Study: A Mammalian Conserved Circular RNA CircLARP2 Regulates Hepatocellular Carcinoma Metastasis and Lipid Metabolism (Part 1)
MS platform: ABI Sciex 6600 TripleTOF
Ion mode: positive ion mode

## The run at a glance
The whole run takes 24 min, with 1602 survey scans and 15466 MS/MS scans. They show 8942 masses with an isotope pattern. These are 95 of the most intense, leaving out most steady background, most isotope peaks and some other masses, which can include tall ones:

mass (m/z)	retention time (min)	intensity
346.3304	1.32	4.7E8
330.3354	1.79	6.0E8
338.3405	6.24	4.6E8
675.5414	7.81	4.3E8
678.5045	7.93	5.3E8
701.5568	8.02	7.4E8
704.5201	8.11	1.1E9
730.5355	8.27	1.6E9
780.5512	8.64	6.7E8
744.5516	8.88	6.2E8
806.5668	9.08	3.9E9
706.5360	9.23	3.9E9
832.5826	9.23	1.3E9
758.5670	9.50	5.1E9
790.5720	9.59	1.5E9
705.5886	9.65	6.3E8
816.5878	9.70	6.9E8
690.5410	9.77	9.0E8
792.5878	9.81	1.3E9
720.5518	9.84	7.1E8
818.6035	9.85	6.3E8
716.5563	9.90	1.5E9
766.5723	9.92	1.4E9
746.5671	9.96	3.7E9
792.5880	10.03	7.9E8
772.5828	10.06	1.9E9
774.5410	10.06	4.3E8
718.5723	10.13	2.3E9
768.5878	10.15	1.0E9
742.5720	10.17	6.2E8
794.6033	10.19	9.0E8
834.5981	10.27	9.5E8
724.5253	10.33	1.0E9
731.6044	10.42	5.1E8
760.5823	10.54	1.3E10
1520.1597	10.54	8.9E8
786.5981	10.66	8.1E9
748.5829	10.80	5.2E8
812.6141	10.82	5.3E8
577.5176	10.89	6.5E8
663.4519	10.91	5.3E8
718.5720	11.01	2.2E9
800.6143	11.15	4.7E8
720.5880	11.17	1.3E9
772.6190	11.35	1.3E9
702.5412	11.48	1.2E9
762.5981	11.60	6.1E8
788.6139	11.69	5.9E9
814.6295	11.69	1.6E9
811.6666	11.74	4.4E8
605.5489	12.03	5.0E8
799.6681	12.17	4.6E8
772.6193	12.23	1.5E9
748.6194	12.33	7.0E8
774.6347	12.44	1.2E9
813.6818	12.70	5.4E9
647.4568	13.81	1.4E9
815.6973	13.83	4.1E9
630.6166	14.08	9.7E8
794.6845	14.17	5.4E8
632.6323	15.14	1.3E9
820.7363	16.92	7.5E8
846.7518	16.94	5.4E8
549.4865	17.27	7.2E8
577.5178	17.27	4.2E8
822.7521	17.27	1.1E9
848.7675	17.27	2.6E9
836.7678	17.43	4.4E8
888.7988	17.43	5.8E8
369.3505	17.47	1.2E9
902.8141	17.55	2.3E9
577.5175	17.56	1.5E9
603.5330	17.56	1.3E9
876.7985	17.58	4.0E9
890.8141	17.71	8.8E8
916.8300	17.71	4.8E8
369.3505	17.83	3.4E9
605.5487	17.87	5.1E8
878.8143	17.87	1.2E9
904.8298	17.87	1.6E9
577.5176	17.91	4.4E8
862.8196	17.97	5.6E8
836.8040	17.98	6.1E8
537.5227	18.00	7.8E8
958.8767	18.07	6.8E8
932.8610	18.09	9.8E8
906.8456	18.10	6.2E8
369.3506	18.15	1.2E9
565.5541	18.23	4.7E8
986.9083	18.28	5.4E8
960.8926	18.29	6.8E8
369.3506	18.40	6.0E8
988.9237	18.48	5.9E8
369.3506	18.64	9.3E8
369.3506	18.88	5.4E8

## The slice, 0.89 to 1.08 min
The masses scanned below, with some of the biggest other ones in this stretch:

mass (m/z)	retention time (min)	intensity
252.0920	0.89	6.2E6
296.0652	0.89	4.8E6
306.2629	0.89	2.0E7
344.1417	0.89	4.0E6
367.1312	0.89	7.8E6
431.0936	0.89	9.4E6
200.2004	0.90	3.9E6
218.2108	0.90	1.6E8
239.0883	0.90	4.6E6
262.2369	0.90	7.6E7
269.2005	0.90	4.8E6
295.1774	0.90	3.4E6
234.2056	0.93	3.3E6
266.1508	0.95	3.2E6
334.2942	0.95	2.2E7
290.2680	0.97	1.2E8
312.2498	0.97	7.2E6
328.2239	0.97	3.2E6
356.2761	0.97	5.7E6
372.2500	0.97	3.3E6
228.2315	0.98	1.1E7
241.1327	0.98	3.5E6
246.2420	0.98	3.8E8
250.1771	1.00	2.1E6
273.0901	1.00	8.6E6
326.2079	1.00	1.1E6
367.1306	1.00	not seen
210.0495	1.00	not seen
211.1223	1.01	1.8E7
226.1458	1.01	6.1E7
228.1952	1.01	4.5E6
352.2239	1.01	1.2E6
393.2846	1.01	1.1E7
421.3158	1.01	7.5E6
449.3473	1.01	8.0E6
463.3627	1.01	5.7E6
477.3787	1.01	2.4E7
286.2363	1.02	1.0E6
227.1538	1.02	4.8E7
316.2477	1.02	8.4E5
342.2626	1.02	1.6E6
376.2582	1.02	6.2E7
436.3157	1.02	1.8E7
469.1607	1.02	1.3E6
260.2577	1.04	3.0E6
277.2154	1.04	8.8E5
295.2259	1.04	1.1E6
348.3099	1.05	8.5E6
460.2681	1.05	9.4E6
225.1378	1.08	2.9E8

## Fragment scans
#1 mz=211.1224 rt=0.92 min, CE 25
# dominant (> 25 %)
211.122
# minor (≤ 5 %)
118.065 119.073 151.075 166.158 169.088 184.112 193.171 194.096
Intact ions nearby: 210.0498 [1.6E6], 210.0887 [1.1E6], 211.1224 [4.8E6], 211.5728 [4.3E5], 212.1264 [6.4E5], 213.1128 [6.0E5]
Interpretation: Best ion formula, uncertain: C14H15N2+. Confidence 0.65.
Chance of each structure for C14H14N2 [M+H]+:
- 42% 4-[(E)-2-(4-aminophenyl)ethenyl]aniline, Nc1ccc(C=Cc2ccc(N)cc2)cc1
- 58% none of these
Peak formulas, by exact mass:
- m/z 118.065 C8H8N+ loss of C6H7N
- m/z 119.073 C8H9N+•
- m/z 169.088 C12H11N+•
- m/z 184.112 C13H14N+ loss of HCN
- m/z 194.096 C14H12N+ loss of NH3
- m/z 211.122 precursor

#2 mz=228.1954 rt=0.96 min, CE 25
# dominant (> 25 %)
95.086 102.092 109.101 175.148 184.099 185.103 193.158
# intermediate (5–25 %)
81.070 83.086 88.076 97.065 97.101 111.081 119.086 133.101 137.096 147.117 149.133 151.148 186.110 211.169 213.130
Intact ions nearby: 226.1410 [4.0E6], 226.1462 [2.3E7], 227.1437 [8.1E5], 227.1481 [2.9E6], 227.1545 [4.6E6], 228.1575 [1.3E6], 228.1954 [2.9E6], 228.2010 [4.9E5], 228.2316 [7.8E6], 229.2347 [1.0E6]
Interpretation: Ion formula C13H26NO2+; adduct and structure open. Confidence 0.95. The spectrum may be mixed.
Peak formulas, by exact mass:
- m/z 81.070 C6H9+
- m/z 83.086 C6H11+
- m/z 95.086 C7H11+
- m/z 97.065 C6H9O+
- m/z 97.101 C7H13+
- m/z 109.101 C8H13+
- m/z 111.081 C7H11O+
- m/z 119.086 C9H11+
- m/z 133.101 C10H13+
- m/z 147.117 C11H15+
- m/z 149.133 C11H17+
- m/z 151.148 C11H19+ loss of C2H7NO2
- m/z 175.148 C13H19+ loss of 2 H2O + NH3
- m/z 193.158 C13H21O+ loss of H2O + NH3
- m/z 211.169 C13H23O2+ loss of NH3

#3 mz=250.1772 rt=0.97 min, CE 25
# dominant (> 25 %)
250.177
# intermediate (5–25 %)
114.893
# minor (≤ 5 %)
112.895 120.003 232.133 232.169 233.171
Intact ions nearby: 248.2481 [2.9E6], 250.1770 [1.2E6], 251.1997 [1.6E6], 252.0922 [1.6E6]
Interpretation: Ion formula C13H25NNaO2+; adduct and structure open. Another ion of the same compound would help confirm this.

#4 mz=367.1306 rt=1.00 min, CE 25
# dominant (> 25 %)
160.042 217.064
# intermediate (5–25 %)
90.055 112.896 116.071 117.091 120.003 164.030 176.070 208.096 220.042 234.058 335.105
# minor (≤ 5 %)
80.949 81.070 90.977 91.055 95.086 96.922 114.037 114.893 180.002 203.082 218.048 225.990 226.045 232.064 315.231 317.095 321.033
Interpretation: Tentatively COC(=O)C(NC(=O)Cc1ccccc1)C1NC(C(=O)O)C(C)(C)S1 (C17H22N2O5S, [M+H]+). A better scan would help confirm this. Confidence 0.54.
Chance of each structure for C17H22N2O5S [M+H]+:
- 54% COC(=O)C(NC(=O)Cc1ccccc1)C1NC(C(=O)O)C(C)(C)S1
- 46% none of these
Peak formulas, by exact mass:
- m/z 90.055 C3H8NO2+
- m/z 114.037 C5H8NS+
- m/z 116.071 C5H10NO2+
- m/z 117.091 C6H13O2+
- m/z 160.042 C6H10NO2S+
- m/z 176.070 C10H10NO2+
- m/z 217.064 C8H13N2O3S+
- m/z 220.042 C11H10NO2S+
- m/z 234.058 C12H12NO2S+
- m/z 335.105 C16H19N2O4S+ loss of CH4O

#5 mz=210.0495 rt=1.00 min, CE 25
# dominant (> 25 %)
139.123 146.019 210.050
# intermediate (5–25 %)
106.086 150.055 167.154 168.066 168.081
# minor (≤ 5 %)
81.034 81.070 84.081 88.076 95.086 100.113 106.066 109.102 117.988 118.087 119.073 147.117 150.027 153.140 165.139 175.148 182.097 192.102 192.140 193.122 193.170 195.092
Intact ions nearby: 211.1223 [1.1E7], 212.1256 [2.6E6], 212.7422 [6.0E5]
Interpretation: By mass alone: 81.034 C5H5O+. Formula: undetermined. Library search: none.

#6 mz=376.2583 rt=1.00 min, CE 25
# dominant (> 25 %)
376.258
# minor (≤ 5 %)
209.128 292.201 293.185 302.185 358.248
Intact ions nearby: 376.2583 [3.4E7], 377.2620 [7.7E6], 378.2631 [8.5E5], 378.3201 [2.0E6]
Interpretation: Ion formula C21H34N3O3+; adduct and structure open. Confidence 0.93.
Peak formulas, by exact mass:
- m/z 209.128 C11H17N2O2+
- m/z 293.185 C16H25N2O3+ loss of C5H9N
- m/z 358.248 C21H32N3O2+ loss of H2O
- m/z 376.258 precursor

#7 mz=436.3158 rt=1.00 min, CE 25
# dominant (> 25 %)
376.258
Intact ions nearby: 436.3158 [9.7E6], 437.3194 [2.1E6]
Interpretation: Best ion formula, uncertain: C24H42N3O4+. A better scan would help confirm this. Confidence 0.73.
Peak formulas, by exact mass:
- m/z 376.258 C21H34N3O3+ loss of C3H8O

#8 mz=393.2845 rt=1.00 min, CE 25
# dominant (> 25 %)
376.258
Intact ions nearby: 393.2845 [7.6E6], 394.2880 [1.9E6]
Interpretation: Ion formula C21H37N4O3+; adduct and structure open. Another ion of the same compound would help confirm this.

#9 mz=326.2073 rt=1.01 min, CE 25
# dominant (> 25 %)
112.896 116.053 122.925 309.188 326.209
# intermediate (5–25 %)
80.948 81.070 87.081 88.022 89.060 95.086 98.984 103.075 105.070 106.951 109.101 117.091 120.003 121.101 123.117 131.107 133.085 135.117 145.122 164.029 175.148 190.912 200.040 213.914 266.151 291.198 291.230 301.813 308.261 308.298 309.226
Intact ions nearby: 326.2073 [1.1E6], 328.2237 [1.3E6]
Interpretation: By mass alone: 145.122 C8H17O2+, 135.117 C10H15+, 131.107 C7H15O2+, 123.117 C9H15+, 121.101 C9H13+, 117.091 C6H13O2+, 109.101 C8H13+, 105.070 C8H9+, 103.075 C5H11O2+, 95.086 C7H11+, 89.060 C4H9O2+, 87.081 C5H11O+, 81.070 C6H9+. Possible markers: 89.060 (polyethylene glycol unit). Formula: undetermined. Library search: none.

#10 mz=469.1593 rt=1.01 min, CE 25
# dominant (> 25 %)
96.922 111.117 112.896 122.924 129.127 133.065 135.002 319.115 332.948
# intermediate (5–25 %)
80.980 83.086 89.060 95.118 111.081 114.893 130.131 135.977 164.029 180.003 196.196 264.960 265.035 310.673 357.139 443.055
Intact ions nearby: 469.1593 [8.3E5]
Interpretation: By mass alone: 111.117 C8H15+, 111.081 C7H11O+, 89.060 C4H9O2+, 83.086 C6H11+. Possible markers: 89.060 (polyethylene glycol unit). Formula: undetermined. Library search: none.

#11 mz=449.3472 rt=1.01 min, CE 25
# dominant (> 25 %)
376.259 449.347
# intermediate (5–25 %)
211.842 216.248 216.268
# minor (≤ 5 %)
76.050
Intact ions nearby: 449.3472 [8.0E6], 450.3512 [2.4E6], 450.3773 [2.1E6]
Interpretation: Candidate ion formulas, none certain: C25H45N4O3+, score 0.58. The first would be C25H44N4O3 as [M+H]+. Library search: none.

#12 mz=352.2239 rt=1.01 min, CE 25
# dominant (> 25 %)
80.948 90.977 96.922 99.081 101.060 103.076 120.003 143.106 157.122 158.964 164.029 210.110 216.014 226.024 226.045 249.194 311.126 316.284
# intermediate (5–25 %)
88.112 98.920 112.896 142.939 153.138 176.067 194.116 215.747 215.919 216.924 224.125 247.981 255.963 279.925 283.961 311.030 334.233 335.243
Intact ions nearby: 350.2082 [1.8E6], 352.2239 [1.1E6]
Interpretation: By mass alone: 157.122 C9H17O2+, 153.138 C9H17N2+, 143.106 C8H15O2+, 103.076 C5H11O2+, 101.060 C5H9O2+, 99.081 C6H11O+, 88.112 C5H14N+. Formula: undetermined. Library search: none.

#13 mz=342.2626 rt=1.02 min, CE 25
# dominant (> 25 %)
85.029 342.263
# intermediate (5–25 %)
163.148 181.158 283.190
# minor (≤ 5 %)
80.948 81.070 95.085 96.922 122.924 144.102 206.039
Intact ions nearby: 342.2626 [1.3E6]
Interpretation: Fragments are those of a acylcarnitine. Mass fits CAR 12:1, C19H35NO4, as [M+H]+. Double-bond position and branching are not determined.
Peak formulas, by exact mass:
- m/z 85.029 C4H5O2+
- m/z 144.102 C7H14NO2+
- m/z 163.148 C12H19+
- m/z 181.158 C12H21O+
- m/z 283.190 C16H27O4+ loss of C3H9N
- m/z 342.263 precursor

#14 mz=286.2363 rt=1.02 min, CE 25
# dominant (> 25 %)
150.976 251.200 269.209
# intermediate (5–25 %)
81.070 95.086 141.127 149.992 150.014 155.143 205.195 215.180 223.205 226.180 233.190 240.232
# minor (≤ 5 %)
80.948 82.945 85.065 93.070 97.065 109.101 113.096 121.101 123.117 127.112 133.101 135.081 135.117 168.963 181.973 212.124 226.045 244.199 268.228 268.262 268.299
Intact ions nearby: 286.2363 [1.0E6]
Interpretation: Ion formula C16H32NO3+; adduct and structure open. Confidence 1.00.
Peak formulas, by exact mass:
- m/z 81.070 C6H9+
- m/z 95.086 C7H11+
- m/z 97.065 C6H9O+
- m/z 109.101 C8H13+
- m/z 127.112 C8H15O+
- m/z 141.127 C9H17O+
- m/z 155.143 C10H19O+
- m/z 205.195 C15H25+
- m/z 215.180 C16H23+
- m/z 226.180 C13H24NO2+ loss of C3H8O
- m/z 233.190 C16H25O+ loss of 2 H2O + NH3
- m/z 240.232 C15H30NO+ loss of CH2O2
- m/z 251.200 C16H27O2+ loss of H2O + NH3

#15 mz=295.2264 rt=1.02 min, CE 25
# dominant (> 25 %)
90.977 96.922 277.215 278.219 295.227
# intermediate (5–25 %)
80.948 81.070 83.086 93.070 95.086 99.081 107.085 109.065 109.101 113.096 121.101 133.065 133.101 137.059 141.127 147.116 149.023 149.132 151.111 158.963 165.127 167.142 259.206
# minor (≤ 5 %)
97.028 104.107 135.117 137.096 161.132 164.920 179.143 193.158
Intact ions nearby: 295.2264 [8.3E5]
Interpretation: Ion formula C18H31O3+; adduct and structure open.

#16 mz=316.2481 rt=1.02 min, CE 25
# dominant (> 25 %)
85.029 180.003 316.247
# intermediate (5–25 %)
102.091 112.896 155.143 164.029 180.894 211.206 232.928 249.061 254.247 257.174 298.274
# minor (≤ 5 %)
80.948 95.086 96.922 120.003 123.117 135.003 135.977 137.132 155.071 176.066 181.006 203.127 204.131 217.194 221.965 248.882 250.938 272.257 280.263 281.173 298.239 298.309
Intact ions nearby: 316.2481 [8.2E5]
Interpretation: Ion formula C17H34NO4+; adduct and structure open. Confidence 1.00.
Peak formulas, by exact mass:
- m/z 85.029 C4H5O2+
- m/z 95.086 C7H11+
- m/z 102.091 C5H12NO+
- m/z 123.117 C9H15+
- m/z 155.143 C10H19O+
- m/z 211.206 C14H27O+
- m/z 254.247 C16H32NO+ loss of CH2O3
- m/z 257.174 C14H25O4+ loss of C3H9N
- m/z 316.247 precursor

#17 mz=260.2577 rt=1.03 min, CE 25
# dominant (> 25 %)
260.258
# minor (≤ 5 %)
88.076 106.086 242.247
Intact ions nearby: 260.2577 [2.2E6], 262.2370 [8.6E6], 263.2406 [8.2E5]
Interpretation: Ion formula C15H34NO2+; adduct and structure open. A better scan would help confirm this. Confidence 0.98.
Peak formulas, by exact mass:
- m/z 242.247 C15H32NO+ loss of H2O
- m/z 260.258 precursor

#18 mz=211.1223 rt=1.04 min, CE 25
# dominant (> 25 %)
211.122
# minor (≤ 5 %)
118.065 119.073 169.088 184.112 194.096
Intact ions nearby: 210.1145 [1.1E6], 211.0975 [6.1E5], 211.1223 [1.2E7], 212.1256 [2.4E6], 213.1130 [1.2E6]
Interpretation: Ion formula C14H15N2+; adduct and structure open. Confidence 0.99.
Peak formulas, by exact mass:
- m/z 118.065 C8H8N+ loss of C6H7N
- m/z 119.073 C8H9N+•
- m/z 169.088 C12H11N+•
- m/z 184.112 C13H14N+ loss of HCN
- m/z 194.096 C14H12N+ loss of NH3
- m/z 211.122 precursor

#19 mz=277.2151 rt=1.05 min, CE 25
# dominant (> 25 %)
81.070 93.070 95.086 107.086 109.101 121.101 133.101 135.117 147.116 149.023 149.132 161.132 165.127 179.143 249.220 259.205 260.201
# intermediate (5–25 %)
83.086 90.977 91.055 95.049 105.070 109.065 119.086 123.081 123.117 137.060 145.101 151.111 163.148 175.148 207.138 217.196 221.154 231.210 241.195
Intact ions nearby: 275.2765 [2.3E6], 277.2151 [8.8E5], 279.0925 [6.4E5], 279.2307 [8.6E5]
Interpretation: Mass differences fit H2O to 259.205, CO to 249.220, 2 H2O to 241.195, CH2O2 to 231.210. By mass alone: 165.127 C11H17O+, 163.148 C12H19+, 151.111 C10H15O+, 149.132 C11H17+, 145.101 C11H13+, 137.060 C8H9O2+, 135.117 C10H15+, 133.101 C10H13+, 123.117 C9H15+, 123.081 C8H11O+, 121.101 C9H13+, 119.086 C9H11+, 109.101 C8H13+, 109.065 C7H9O+, 107.086 C8H11+, 105.070 C8H9+, 95.086 C7H11+, 95.049 C6H7O+, 93.070 C7H9+, 91.055 C7H7+, 83.086 C6H11+. Formula: undetermined. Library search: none.

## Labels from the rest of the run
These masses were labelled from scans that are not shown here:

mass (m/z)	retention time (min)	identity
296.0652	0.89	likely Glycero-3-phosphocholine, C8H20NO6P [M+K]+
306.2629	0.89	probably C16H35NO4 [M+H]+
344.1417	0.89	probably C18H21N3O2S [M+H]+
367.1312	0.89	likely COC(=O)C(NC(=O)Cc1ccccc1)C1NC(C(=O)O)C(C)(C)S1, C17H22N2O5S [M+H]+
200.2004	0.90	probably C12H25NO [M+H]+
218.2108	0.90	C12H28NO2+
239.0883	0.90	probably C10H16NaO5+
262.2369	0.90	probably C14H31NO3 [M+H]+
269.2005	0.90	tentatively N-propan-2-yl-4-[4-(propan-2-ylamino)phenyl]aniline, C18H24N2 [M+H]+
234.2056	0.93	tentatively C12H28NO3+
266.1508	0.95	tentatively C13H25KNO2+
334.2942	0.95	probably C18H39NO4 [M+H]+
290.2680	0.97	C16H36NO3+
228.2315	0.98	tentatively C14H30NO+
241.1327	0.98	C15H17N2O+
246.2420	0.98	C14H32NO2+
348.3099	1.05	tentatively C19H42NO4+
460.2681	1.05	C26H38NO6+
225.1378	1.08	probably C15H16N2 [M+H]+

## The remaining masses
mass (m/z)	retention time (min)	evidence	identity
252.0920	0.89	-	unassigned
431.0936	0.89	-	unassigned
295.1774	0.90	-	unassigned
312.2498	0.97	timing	probably [M+Na]+ of the molecule that gives 290.2680 (C16H35NO3)
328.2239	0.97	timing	probably [M+K]+ of the molecule that gives 290.2680 (C16H35NO3)
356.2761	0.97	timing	probably [M+Na]+ of the molecule that gives 334.2942 (C18H39NO4)
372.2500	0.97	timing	probably [M+K]+ of the molecule that gives 334.2942 (C18H39NO4)
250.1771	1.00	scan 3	probably C13H25NNaO2+
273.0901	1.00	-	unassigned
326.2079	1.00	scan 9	unassigned
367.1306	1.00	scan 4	tentatively COC(=O)C(NC(=O)Cc1ccccc1)C1NC(C(=O)O)C(C)(C)S1, C17H22N2O5S [M+H]+ (not in the survey scan, so doubtful)
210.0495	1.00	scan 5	unassigned
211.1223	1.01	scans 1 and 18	tentatively C14H15N2+
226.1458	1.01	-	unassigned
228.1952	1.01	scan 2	C13H26NO2+ (the spectrum may be mixed)
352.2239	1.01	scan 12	unassigned
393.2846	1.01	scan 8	probably C21H37N4O3+
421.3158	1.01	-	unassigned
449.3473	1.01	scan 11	unassigned
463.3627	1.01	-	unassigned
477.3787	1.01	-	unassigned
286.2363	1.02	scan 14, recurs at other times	C16H32NO3+ (perhaps background, or a peak's tail)
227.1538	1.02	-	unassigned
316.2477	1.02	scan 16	C17H34NO4+
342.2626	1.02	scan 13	CAR 12:1, C19H35NO4 [M+H]+
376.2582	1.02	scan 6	C21H34N3O3+
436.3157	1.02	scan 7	tentatively C24H42N3O4+
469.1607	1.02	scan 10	unassigned
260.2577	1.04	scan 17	probably C15H34NO2+
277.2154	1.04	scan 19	unassigned
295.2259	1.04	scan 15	probably C18H31O3+

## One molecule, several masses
- At 0.95 min, 3 masses probably come from one molecule, C18H39NO4: 334.2942 [M+H]+, 356.2761 [M+Na]+ and 372.2500 [M+K]+.
- At 0.97 min, 3 masses probably come from one molecule, C16H35NO3: 290.2680 [M+H]+, 312.2498 [M+Na]+ and 328.2239 [M+K]+.